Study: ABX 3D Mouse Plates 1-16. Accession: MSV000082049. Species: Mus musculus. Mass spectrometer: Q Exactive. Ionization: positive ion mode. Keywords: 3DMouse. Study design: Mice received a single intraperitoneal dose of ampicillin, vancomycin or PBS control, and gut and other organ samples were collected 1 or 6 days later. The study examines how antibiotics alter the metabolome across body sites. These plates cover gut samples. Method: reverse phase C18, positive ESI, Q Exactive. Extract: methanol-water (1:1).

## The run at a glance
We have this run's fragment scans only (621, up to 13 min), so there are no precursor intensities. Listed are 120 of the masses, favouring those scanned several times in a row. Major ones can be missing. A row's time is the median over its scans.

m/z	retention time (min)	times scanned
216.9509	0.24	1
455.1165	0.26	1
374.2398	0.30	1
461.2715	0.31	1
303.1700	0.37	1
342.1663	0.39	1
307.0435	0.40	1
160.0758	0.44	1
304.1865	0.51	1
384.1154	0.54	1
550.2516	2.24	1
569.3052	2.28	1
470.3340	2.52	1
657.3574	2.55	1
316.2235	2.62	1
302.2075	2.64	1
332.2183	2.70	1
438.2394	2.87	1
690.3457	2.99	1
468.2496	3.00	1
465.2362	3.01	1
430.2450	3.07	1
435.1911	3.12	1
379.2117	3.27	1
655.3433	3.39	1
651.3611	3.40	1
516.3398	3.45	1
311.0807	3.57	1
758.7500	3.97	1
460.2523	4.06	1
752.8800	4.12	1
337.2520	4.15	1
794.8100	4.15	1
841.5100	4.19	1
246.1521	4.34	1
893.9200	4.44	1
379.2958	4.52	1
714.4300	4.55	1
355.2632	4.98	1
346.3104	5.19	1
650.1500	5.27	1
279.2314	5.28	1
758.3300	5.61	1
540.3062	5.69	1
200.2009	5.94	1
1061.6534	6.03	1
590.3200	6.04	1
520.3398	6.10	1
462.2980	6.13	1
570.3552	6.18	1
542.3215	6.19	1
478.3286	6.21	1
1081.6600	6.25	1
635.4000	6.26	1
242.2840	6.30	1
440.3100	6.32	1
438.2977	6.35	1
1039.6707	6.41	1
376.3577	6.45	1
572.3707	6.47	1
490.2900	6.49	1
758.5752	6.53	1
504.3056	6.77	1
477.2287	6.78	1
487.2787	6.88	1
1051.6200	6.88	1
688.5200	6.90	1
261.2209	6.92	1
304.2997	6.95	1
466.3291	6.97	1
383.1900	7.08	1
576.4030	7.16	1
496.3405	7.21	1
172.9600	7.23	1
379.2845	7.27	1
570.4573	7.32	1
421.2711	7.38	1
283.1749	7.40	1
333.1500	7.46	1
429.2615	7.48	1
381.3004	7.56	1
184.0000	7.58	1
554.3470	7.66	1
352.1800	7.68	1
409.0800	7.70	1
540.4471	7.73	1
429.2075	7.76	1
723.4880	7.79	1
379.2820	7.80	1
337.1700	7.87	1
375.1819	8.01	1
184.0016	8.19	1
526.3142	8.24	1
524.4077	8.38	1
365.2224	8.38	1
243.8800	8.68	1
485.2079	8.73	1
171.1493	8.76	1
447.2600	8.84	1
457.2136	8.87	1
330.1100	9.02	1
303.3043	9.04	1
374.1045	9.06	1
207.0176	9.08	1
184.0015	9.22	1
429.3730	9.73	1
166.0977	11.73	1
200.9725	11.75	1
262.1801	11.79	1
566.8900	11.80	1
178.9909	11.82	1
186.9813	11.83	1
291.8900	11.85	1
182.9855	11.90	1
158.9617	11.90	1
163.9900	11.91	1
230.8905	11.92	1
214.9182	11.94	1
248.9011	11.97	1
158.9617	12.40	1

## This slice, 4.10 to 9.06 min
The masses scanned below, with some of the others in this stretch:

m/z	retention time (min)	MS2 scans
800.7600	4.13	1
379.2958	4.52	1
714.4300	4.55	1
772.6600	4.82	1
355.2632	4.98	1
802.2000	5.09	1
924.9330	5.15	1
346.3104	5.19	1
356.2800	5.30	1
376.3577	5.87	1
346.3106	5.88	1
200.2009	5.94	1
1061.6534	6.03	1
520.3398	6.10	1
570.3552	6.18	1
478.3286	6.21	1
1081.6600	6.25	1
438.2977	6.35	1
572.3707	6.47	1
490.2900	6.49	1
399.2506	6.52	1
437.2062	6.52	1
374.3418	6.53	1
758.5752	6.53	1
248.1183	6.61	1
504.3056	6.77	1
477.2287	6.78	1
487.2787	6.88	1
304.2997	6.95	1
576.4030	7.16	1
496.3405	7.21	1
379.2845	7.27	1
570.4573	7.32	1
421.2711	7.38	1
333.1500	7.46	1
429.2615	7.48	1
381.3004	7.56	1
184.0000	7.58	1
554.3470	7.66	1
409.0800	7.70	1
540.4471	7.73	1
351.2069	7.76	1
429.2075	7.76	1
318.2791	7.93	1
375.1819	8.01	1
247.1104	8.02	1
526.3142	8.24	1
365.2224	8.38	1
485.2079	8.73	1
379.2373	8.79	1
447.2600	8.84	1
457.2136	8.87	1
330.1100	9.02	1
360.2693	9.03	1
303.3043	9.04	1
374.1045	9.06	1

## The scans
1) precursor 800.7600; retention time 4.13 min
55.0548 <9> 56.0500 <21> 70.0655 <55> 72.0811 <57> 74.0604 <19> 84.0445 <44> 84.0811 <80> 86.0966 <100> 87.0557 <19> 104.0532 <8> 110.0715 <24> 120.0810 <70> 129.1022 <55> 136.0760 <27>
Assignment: By mass alone: 136.0760 C8H10NO+, 129.1022 C6H13N2O+, 120.0810 C8H10N+, 110.0715 C5H8N3+, 87.0557 C3H7N2O+, 86.0966 C5H12N+, 84.0811 C5H10N+, 84.0445 C4H6NO+, 74.0604 C3H8NO+, 72.0811 C4H10N+, 70.0655 C4H8N+, 56.0500 C3H6N+, 55.0548 C4H7+. Formula: undetermined. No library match.

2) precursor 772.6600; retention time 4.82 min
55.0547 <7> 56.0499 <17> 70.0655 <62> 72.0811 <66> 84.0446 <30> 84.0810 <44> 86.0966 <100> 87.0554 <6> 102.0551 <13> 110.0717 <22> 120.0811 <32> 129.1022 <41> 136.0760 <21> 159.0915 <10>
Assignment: By mass alone: 159.0915 C10H11N2+, 136.0760 C8H10NO+, 129.1022 C6H13N2O+, 120.0811 C8H10N+, 102.0551 C4H8NO2+, 87.0554 C3H7N2O+, 86.0966 C5H12N+, 84.0810 C5H10N+, 84.0446 C4H6NO+, 72.0811 C4H10N+, 70.0655 C4H8N+, 56.0499 C3H6N+, 55.0547 C4H7+. Formula: undetermined. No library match.

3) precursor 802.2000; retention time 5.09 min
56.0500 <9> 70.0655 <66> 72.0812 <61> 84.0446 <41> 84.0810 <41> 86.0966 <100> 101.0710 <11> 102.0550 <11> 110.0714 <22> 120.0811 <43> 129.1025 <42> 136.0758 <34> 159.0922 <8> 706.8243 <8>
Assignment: By mass alone: 159.0922 C10H11N2+, 136.0758 C8H10NO+, 129.1025 C6H13N2O+, 120.0811 C8H10N+, 110.0714 C5H8N3+, 102.0550 C4H8NO2+, 101.0710 C4H9N2O+, 86.0966 C5H12N+, 84.0810 C5H10N+, 84.0446 C4H6NO+, 72.0812 C4H10N+, 70.0655 C4H8N+, 56.0500 C3H6N+. Formula: undetermined. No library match.

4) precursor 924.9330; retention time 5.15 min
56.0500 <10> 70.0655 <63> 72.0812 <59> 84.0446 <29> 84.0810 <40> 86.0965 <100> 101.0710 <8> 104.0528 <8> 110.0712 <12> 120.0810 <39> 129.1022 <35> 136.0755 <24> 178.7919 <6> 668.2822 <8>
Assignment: By mass alone: 129.1022 C6H13N2O+, 120.0810 C8H10N+, 110.0712 C5H8N3+, 101.0710 C4H9N2O+, 86.0965 C5H12N+, 84.0810 C5H10N+, 84.0446 C4H6NO+, 72.0812 C4H10N+, 70.0655 C4H8N+, 56.0500 C3H6N+. Formula: undetermined. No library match.

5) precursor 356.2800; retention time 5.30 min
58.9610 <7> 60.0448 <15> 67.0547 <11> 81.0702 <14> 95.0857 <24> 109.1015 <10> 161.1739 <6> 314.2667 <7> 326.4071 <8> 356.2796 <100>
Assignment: Ion formula C20H38NO4+; adduct and structure open.
Annotated peaks:
  356.2796 = C20H38NO4+ precursor
  109.1015 = C8H13+
  95.0857 = C7H11+
  81.0702 = C6H9+
  67.0547 = C5H7+
  60.0448 = C2H6NO+

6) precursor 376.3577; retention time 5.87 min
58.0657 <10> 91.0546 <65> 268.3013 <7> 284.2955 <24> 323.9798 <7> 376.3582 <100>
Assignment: C25H46NO+; most likely C25H46NO as [M]+. No structure assigned.
Annotated peaks:
  376.3582 = C25H46NO+ precursor
  284.2955 = C18H38NO+ (C7H8 lost)
  268.3013 = C18H38N+
  91.0546 = C7H7+
  58.0657 = C3H8N+
Ranked candidates for C25H46NO [M]+:
  18% C[N+](C)(CCCCCCCCCCCCCCCCO)Cc1ccccc1 (in silico)
  82% none of these

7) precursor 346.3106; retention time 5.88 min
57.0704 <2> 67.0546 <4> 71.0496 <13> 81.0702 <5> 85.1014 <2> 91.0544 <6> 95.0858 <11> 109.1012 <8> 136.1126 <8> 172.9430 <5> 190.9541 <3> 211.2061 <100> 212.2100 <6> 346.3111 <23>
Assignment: C23H40NO+; most likely C23H40NO as [M]+. No structure assigned. Class: Benzene and substituted derivatives.
Annotated peaks:
  346.3111 = C23H40NO+ precursor
  211.2061 = C14H27O+
  136.1126 = C9H14N+
  109.1012 = C8H13+
  95.0858 = C7H11+
  91.0544 = C7H7+
  81.0702 = C6H9+
  71.0496 = C4H7O+
  67.0546 = C5H7+
Ranked candidates for C23H40NO [M]+:
  17% CCCCCCCCCCC(=O)CCC[N+](C)(C)Cc1ccccc1 (in silico)
  83% none of these

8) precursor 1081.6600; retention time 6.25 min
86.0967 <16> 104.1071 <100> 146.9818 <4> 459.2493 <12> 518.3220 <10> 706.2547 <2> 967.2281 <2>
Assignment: Ion formula C52H104KN2O14P2+; adduct and structure open. This ion alone may not settle the call.
Annotated peaks:
  104.1071 = C5H14NO+
  86.0967 = C5H12N+

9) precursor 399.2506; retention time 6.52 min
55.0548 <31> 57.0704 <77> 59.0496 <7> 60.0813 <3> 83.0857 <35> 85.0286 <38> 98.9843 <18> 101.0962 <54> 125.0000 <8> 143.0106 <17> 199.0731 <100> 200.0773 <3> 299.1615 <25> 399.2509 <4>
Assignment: C18H39O7P, seen as [M+H]+; assigned to Tri(butoxyethyl)phosphate, CCCCOCCOP(=O)(OCCOCCCC)OCCOCCCC. Class: Organic phosphoric acids and derivatives.
Annotated peaks:
  399.2509 = C18H40O7P+ precursor
  299.1615 = C12H28O6P+ from *OP(=O)(OCCOCCCC)OCCOCCCC
  199.0731 = C6H16O5P+
  143.0106 = C2H8O5P+
  125.0000 = C2H6O4P+
  101.0962 = C6H13O+ from *CCOCCCC
  98.9843 = H4O4P+
  85.0286 = C4H5O2+
  83.0857 = C6H11+
  59.0496 = C3H7O+
  57.0704 = C4H9+ from *CCCC
  55.0548 = C4H7+
Ranked candidates for C18H39O7P [M+H]+:
  97% Tri(butoxyethyl)phosphate, CCCCOCCOP(=O)(OCCOCCCC)OCCOCCCC
  3% none of these

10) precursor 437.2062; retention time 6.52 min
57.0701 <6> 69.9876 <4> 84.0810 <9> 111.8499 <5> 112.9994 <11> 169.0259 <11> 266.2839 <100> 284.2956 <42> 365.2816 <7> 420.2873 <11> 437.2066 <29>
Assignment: Comes out with scan 9, and the two masses fit one molecule, C18H39O7P, as [M+H]+ there and [M+K]+ here. So this ion is probably C18H39KO7P+.

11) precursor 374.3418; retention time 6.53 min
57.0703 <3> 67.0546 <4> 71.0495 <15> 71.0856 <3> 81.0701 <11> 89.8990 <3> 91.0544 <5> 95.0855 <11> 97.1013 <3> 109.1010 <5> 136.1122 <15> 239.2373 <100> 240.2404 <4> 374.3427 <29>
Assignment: C25H44NO+; most likely C25H44NO as [M]+. No structure assigned. Class: Benzene and substituted derivatives.
Annotated peaks:
  374.3427 = C25H44NO+ precursor
  239.2373 = C16H31O+
  136.1122 = C9H14N+
  109.1010 = C8H13+
  95.0855 = C7H11+
  91.0544 = C7H7+
  81.0701 = C6H9+
  71.0495 = C4H7O+
Ranked candidates for C25H44NO [M]+:
  15% CCCCCCCCCCCC(=O)CCCC[N+](C)(C)Cc1ccccc1 (in silico)
  6% CCCCCCCCCCCCC(=O)CCC[N+](C)(C)Cc1ccccc1 (in silico)
  79% none of these

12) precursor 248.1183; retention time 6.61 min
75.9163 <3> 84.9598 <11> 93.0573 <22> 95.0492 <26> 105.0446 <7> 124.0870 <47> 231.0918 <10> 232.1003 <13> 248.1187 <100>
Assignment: Ion formula C16H14N3+; adduct and structure open.

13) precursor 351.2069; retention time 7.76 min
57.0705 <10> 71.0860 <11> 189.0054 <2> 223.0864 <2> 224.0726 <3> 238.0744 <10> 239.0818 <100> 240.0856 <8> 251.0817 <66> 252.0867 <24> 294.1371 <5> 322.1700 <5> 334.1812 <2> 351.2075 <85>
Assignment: Likely 1,4-Bis(butylamino)anthracene-9,10-dione, CCCCNc1ccc(NCCCC)c2c1C(=O)c1ccccc1C2=O or a close isomer (C22H26N2O2, [M+H]+). Class: Anthracenes.
Annotated peaks:
  351.2075 = C22H27N2O2+ precursor
  251.0817 = C15H11N2O2+
  239.0818 = C14H11N2O2+
  71.0860 = C5H11+
  57.0705 = C4H9+
Ranked candidates for C22H26N2O2 [M+H]+:
  17% 1,4-Bis(butylamino)anthracene-9,10-dione, CCCCNc1ccc(NCCCC)c2c1C(=O)c1ccccc1C2=O
  16% 1-amino-4-(octylamino)anthracene-9,10-dione, CCCCCCCCNc1ccc(N)c2c1C(=O)c1ccccc1C2=O
  67% none of these

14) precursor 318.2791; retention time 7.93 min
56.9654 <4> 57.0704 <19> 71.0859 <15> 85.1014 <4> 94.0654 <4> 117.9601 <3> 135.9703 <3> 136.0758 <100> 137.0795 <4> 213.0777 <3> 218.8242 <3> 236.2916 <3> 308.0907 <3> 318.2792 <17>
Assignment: Ion formula C21H36NO+; adduct and structure open.
Annotated peaks:
  318.2792 = C21H36NO+ precursor
  136.0758 = C8H10NO+
  94.0654 = C6H8N+
  71.0859 = C5H11+
  57.0704 = C4H9+

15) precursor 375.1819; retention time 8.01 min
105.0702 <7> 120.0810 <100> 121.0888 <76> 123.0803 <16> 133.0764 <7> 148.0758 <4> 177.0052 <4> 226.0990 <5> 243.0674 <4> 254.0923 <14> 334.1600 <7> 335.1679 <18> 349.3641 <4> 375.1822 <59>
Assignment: C22H23N4O2+; most likely C22H22N4O2 as [M+H]+. No structure assigned.
Annotated peaks:
  375.1822 = C22H23N4O2+ precursor
  254.0923 = C14H12N3O2+
  133.0764 = C8H9N2+
  123.0803 = C8H11O+
  121.0888 = C8H11N+•
  120.0810 = C8H10N+
  105.0702 = C8H9+
Ranked candidates for C22H22N4O2 [M+H]+:
  10% 4,6-bis[(2,4-dimethylphenyl)diazenyl]benzene-1,3-diol, Cc1ccc(N=Nc2cc(N=Nc3ccc(C)cc3C)c(O)cc2O)c(C)c1
  10% Cc1ccc(NN=c2ccc(=O)c(=NNc3ccc(C)cc3C)c2=O)c(C)c1
  80% none of these

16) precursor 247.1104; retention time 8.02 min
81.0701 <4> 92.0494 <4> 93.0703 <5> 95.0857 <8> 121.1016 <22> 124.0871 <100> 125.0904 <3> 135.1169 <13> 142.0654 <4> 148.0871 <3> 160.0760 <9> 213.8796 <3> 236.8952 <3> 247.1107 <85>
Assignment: By mass alone: 135.1169 C10H15+, 121.1016 C9H13+, 95.0857 C7H11+. Formula: undetermined. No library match.

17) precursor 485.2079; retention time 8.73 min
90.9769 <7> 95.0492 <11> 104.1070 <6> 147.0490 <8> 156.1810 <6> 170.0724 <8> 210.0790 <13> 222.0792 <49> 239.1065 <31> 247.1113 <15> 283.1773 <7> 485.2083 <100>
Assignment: By mass alone: 104.1070 C5H14NO+, 95.0492 C6H7O+. Ranked ion formulas (unconfirmed): C19H38N2O8PS+, score 0.41; C29H29N2O5+, score 0.09. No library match.

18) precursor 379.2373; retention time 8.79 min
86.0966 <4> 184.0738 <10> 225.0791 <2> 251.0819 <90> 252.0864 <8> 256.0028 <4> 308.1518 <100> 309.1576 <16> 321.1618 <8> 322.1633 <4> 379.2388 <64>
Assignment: C24H31N2O2+; most likely C24H30N2O2 as [M+H]+. No structure assigned. Class: Anthracenes.
Annotated peaks:
  379.2388 = C24H31N2O2+ precursor
  308.1518 = C19H20N2O2+•
  251.0819 = C15H11N2O2+
  86.0966 = C5H12N+
Ranked candidates for C24H30N2O2 [M+H]+:
  48% 1,4-bis(pentylamino)anthracene-9,10-dione, CCCCCNc1ccc(NCCCCC)c2c1C(=O)c1ccccc1C2=O
  5% 1,4-bis(3-methylbutylamino)anthracene-9,10-dione, CC(C)CCNc1ccc(NCCC(C)C)c2c1C(=O)c1ccccc1C2=O
  4% 1,4-bis(2-methylbutylamino)anthracene-9,10-dione, CCC(C)CNc1ccc(NCC(C)CC)c2c1C(=O)c1ccccc1C2=O
  3% 1,5-bis(pentylamino)anthracene-9,10-dione, CCCCCNc1cccc2c1C(=O)c1cccc(NCCCCC)c1C2=O
  40% none of these

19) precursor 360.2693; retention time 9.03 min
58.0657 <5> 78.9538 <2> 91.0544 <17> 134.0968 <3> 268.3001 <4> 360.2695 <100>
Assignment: By mass alone: 134.0968 C9H12N+, 91.0544 C7H7+, 58.0657 C3H8N+. Ranked ion formulas (unconfirmed): C26H34N+, score 0.45. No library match.

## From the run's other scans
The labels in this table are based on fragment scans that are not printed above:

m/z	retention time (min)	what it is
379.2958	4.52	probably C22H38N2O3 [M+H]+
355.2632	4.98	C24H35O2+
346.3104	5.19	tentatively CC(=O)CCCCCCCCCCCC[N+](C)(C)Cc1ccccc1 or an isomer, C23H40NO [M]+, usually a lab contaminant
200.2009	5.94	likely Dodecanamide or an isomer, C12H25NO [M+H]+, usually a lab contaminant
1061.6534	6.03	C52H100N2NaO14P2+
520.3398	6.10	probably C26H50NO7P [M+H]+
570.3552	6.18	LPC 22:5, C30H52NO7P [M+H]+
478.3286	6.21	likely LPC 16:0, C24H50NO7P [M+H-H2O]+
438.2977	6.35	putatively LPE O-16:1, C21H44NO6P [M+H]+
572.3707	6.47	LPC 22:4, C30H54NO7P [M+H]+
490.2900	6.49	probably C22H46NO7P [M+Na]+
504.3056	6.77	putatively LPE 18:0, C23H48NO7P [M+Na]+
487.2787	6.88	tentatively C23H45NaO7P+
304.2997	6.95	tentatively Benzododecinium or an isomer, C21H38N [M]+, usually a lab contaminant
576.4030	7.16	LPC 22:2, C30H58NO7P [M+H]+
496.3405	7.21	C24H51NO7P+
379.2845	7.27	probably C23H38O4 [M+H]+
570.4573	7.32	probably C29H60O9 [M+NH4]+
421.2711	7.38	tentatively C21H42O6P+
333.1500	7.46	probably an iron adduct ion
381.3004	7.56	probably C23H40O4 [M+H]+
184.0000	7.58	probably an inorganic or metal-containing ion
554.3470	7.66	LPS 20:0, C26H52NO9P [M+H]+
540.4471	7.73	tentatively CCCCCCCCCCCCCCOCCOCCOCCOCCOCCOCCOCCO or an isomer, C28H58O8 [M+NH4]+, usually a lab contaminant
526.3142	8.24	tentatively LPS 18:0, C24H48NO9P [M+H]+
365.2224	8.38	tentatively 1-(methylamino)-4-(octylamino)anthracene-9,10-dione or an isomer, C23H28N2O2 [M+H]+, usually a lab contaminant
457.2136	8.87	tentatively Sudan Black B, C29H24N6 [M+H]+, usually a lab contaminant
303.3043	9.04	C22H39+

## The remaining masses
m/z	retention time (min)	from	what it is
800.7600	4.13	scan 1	unknown
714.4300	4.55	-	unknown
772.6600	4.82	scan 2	unknown
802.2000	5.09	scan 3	unknown
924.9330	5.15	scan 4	unknown
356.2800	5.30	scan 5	C20H38NO4+
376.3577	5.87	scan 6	probably C25H46NO [M]+
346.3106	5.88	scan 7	probably C23H40NO [M]+
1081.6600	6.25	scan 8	probably C52H104KN2O14P2+
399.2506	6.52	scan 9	Tri(butoxyethyl)phosphate, C18H39O7P [M+H]+, usually a lab contaminant
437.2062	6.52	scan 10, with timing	probably [M+K]+ of the molecule that gives 399.2506 (Tri(butoxyethyl)phosphate), usually a lab contaminant
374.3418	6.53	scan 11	probably C25H44NO [M]+
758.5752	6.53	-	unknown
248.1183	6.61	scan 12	probably C16H14N3+
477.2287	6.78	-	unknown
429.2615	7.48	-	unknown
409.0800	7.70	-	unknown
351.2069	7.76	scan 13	likely 1,4-Bis(butylamino)anthracene-9,10-dione or an isomer, C22H26N2O2 [M+H]+, usually a lab contaminant
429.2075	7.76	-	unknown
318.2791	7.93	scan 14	C21H36NO+
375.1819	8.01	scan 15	probably C22H22N4O2 [M+H]+
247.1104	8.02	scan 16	unknown
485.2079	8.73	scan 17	unknown
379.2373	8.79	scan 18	probably C24H30N2O2 [M+H]+
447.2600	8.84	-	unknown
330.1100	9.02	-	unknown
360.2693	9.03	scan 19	unknown
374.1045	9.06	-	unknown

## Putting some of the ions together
- At 6.52 min, 2 masses probably come from one molecule, Tri(butoxyethyl)phosphate (C18H39O7P), usually a lab contaminant: 399.2506 [M+H]+ and 437.2062 [M+K]+.